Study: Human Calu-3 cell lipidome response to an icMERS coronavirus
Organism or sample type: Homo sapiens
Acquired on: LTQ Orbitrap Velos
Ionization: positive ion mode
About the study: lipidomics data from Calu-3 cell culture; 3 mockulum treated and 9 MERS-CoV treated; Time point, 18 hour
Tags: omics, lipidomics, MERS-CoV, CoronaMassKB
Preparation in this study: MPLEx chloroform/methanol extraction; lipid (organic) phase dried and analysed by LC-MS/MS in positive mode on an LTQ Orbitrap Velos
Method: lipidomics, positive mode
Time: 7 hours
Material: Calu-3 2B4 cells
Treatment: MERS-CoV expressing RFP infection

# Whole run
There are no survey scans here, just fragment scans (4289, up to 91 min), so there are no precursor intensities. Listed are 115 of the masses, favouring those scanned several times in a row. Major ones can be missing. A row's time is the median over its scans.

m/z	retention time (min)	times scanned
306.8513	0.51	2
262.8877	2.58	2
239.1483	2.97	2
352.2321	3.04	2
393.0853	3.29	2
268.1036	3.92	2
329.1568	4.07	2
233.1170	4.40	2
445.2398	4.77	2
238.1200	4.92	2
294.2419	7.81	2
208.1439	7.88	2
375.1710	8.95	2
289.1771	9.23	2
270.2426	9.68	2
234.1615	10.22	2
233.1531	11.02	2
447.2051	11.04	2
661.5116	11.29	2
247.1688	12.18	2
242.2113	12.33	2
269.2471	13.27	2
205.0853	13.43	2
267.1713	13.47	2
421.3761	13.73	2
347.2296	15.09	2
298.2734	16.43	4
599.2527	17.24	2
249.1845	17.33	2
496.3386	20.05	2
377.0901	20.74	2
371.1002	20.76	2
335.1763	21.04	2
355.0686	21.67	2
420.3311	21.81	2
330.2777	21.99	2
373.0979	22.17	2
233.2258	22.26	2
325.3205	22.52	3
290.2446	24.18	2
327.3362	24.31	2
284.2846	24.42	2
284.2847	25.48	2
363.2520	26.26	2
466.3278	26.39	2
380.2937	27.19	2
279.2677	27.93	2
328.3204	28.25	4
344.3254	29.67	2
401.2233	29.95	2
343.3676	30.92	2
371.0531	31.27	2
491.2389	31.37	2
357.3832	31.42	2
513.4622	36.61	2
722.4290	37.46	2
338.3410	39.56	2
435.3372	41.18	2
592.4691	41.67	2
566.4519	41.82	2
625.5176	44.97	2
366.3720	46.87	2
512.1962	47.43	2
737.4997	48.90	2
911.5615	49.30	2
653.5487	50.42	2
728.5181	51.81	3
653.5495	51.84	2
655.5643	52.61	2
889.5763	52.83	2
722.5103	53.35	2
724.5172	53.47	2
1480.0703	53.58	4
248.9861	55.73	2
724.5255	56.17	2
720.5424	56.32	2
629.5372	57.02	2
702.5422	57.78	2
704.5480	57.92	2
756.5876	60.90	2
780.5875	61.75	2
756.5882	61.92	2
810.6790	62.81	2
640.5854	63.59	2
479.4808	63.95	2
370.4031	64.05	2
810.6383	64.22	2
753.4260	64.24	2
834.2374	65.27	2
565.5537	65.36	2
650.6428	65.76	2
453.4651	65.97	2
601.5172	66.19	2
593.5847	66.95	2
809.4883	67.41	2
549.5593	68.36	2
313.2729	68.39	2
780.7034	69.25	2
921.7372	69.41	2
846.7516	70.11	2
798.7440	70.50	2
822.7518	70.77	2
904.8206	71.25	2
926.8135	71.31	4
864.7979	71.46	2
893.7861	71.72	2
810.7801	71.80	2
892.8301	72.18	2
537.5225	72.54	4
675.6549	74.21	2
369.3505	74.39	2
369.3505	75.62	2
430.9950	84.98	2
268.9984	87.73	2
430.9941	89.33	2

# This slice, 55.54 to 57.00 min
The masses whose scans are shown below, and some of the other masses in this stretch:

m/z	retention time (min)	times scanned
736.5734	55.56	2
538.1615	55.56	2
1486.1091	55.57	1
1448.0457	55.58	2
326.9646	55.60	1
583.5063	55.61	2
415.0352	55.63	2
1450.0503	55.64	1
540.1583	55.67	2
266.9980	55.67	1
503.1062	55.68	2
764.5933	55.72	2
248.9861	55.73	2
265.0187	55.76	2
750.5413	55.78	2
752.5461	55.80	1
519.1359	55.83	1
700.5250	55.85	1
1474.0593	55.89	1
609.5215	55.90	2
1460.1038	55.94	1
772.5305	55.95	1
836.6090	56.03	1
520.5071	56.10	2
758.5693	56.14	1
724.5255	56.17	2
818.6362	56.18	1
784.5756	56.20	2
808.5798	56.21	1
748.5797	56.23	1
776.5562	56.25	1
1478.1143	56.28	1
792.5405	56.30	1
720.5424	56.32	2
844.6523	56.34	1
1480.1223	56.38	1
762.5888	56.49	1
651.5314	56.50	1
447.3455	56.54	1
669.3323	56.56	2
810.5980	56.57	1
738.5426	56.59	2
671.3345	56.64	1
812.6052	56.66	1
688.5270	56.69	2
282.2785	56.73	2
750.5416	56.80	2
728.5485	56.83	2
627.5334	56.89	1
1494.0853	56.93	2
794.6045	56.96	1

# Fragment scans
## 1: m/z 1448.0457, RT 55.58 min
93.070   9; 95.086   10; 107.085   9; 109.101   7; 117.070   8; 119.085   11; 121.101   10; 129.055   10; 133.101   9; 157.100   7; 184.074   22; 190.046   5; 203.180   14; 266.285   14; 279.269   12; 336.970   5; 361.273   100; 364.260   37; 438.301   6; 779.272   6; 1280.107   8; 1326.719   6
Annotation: Tentatively the lipid PE O-36:5 (C41H74NO7P, [2M+H]+). Another ion of the same compound would help confirm this. (p = 0.64).
Peak assignments: 93.070 = C7H9+; 95.086 = C7H11+; 107.085 = C8H11+; 109.101 = C8H13+; 117.070 = C9H9+; 119.085 = C9H11+; 121.101 = C9H13+; 129.055 = C6H9O3+; 133.101 = C10H13+; 184.074 = C5H15NO4P+; 190.046 = C3H13NO6P+; 203.180 = C15H23+; 266.285 = C18H36N+; 279.269 = C19H35O+; 361.273 = C23H37O3+; 364.260 = C18H39NO4P+; 438.301 = C28H40NO3+; 1280.107 = C80H147N2O9+ (loss of C2H2O5P2)

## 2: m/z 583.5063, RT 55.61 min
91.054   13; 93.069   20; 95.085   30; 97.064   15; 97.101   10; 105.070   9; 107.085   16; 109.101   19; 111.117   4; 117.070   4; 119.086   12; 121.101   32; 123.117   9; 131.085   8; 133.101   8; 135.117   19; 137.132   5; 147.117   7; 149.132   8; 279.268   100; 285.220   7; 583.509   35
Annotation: Ion formula probably C39H67O3+. (p = 0.51).
Peak assignments: 91.054 = C7H7+; 93.069 = C7H9+; 95.085 = C7H11+; 97.064 = C6H9O+; 97.101 = C7H13+; 105.070 = C8H9+; 107.085 = C8H11+; 109.101 = C8H13+; 111.117 = C8H15+; 117.070 = C9H9+; 119.086 = C9H11+; 121.101 = C9H13+; 123.117 = C9H15+; 131.085 = C10H11+; 133.101 = C10H13+; 135.117 = C10H15+; 137.132 = C10H17+; 147.117 = C11H15+; 149.132 = C11H17+; 279.268 = C19H35O+; 285.220 = C20H29O+; 583.509 = C39H67O3+ (precursor)

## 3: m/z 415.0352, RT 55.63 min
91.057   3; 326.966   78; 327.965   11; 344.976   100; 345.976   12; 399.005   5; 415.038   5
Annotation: Reads as inorganic or metal-containing ion. (p = 0.80)

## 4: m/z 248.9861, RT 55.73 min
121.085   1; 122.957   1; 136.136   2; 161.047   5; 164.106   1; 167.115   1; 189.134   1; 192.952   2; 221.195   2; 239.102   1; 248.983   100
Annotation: Reads as inorganic or metal-containing ion. This scan alone may not settle the call. (p = 0.57)

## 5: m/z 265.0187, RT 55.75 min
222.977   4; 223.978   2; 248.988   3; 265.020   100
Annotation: Reads as inorganic or metal-containing ion. (p = 0.80)

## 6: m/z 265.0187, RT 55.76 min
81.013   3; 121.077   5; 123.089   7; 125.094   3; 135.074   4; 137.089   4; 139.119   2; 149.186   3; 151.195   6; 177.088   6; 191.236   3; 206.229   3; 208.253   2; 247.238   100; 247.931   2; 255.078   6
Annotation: Reads as inorganic or metal-containing ion. This scan alone may not settle the call. (p = 0.78)

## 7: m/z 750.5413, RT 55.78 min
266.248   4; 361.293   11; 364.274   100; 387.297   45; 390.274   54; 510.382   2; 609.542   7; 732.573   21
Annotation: Ion formula probably C43H77NO7P+. (p = 0.80).
Peak assignments: 390.274 = C24H38O4+•

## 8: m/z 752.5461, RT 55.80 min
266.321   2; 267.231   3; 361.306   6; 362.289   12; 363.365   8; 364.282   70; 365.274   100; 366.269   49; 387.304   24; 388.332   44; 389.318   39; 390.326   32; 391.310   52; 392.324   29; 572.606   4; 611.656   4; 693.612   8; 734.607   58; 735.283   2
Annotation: Ion formula probably C43H77NO7P+. What was isolated is the M+2 isotope of that ion.

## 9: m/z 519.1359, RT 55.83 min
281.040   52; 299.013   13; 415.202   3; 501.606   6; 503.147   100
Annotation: Reads as siloxane background ion. This scan alone may not settle the call. (p = 0.85)

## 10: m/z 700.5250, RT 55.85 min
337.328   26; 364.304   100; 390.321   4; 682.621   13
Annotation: Ion formula C39H75NO7P+; adduct and structure open. This scan alone may not settle the call.

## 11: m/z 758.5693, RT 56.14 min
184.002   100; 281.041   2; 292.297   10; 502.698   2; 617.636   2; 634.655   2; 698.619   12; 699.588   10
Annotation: Likely formula C42H80NO8P ([M+H]+, ion C42H81NO8P+). This scan alone may not settle the call. (p = 0.84)

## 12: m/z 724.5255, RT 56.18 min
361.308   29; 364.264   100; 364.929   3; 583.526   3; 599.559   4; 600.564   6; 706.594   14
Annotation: Ion formula probably C41H75NO7P+. (p = 0.72).
Peak assignments: 361.308 = C24H41O2+; 364.264 = C25H34NO+

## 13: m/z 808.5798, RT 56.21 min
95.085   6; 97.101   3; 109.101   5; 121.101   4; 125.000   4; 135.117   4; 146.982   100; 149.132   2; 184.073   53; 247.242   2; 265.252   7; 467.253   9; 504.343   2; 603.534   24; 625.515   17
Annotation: Tentatively the lipid PC 36:2 (C44H84NO8P, [M+Na]+). This scan alone may not settle the call. (p = 0.64).
Peak assignments: 95.085 = C7H11+; 109.101 = C8H13+; 121.101 = C9H13+; 146.982 = C2H5NaO4P+; 265.252 = C18H33O+; 467.253 = C23H41NaO6P+

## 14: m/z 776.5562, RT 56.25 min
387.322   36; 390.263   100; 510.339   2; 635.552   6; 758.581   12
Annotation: Tentatively the lipid PE 40:5 (C45H80NO8P, [M+H-H2O]+). This scan alone may not settle the call. (p = 0.67).
Peak assignments: 390.263 = C23H36NO4+; 635.552 = C40H76O3P+ (loss of C5H3NO4)

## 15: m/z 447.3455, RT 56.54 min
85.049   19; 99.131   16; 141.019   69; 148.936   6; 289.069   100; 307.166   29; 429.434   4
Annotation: Ion formula probably C28H47O4+. This scan alone may not settle the call. Much of the strong signal is not assigned to this ion.

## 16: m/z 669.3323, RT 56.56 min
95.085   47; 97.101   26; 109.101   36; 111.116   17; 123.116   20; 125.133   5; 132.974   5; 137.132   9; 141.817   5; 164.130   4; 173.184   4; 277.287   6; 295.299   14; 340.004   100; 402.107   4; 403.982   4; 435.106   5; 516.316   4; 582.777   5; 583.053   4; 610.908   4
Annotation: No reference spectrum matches. No formula scored well. By mass alone: 137.132 C10H17+, 125.133 C9H17+, 123.116 C9H15+, 111.116 C8H15+, 109.101 C8H13+, 97.101 C7H13+, 95.085 C7H11+.

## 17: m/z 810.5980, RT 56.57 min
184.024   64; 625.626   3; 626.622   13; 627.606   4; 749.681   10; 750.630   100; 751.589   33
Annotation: Ion formula probably C46H85NO8P+. (p = 0.61).
Peak assignments: 184.024 = C7H6NO5+; 626.622 = C43H80NO+ (loss of C3H5O7P); 627.606 = C43H79O2+ (loss of C3H6NO6P); 751.589 = C44H82NO6P+•

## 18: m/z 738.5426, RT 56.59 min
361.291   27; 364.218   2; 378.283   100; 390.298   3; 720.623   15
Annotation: Ion formula probably C42H77NO7P+. This scan alone may not settle the call.

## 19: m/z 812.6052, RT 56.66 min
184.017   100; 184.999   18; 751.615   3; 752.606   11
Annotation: Ion formula probably C46H85NO8P+. What was isolated is the M+2 isotope of that ion.

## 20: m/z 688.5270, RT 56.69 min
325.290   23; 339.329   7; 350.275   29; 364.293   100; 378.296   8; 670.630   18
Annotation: Ion formula C38H75NO7P+; adduct and structure open. This scan alone may not settle the call. Much of the strong signal is not assigned to this ion.

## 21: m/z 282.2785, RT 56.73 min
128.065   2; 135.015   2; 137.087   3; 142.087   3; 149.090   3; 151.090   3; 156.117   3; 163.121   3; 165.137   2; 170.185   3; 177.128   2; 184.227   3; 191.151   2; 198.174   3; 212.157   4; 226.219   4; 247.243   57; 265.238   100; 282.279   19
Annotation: Ion formula C18H36NO+; adduct and structure open. This scan alone may not settle the call.

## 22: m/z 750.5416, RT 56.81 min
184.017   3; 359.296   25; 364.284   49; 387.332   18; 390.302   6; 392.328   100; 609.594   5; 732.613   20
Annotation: Tentatively the lipid PE 38:4 (C43H78NO8P, [M+H-H2O]+). This scan alone may not settle the call. (p = 0.69).
Peak assignments: 364.284 = C22H38NO3+; 392.328 = C21H47NO3P+

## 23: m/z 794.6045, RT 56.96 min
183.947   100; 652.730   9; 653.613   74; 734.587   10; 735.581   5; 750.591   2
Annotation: Ion formula probably C46H85NO7P+. Much of the strong signal is not assigned to this ion.

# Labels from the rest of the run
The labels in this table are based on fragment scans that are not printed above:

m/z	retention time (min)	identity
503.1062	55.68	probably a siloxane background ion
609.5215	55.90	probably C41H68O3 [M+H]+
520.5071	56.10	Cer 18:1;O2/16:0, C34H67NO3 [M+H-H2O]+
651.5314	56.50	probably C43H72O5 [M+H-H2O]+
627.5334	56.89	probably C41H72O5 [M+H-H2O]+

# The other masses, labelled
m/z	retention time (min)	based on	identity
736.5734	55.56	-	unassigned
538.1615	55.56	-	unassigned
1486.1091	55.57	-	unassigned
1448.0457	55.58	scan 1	tentatively PE O-36:5, C41H74NO7P [2M+H]+
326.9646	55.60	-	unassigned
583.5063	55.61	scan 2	tentatively C39H67O3+
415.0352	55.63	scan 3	probably an inorganic or metal-containing ion
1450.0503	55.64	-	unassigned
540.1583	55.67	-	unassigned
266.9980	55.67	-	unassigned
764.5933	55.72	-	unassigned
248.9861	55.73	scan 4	probably an inorganic or metal-containing ion
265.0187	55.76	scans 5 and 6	probably an inorganic or metal-containing ion
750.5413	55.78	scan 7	tentatively C43H77NO7P+
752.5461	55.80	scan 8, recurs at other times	perhaps an isotope peak of C43H77NO7P+ (perhaps background, or a peak's tail)
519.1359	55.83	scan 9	probably a siloxane background ion
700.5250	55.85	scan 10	probably C39H75NO7P+
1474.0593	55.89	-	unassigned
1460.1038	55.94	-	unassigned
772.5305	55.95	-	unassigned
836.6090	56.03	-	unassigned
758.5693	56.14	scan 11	probably C42H80NO8P [M+H]+
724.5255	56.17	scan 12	tentatively C41H75NO7P+
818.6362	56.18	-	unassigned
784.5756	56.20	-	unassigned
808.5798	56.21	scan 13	tentatively PC 36:2, C44H84NO8P [M+Na]+
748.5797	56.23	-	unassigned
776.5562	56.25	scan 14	tentatively PE 40:5, C45H80NO8P [M+H-H2O]+
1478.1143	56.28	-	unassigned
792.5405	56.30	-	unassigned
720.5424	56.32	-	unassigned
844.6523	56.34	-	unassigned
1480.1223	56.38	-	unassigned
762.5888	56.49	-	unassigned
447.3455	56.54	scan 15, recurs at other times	tentatively C28H47O4+ (the spectrum may be mixed) (perhaps background, or a peak's tail)
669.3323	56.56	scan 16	unassigned
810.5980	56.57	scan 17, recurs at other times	tentatively C46H85NO8P+ (perhaps background, or a peak's tail)
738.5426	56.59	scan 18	tentatively C42H77NO7P+
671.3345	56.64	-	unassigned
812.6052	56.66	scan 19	perhaps an isotope peak of C46H85NO8P+
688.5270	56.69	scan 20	probably C38H75NO7P+ (the spectrum may be mixed)
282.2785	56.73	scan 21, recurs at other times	probably C18H36NO+ (perhaps background, or a peak's tail)
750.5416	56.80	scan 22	tentatively PE 38:4, C43H78NO8P [M+H-H2O]+
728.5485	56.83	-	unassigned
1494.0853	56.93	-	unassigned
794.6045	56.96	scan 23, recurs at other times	tentatively C46H85NO7P+ (the spectrum may be mixed) (perhaps background, or a peak's tail)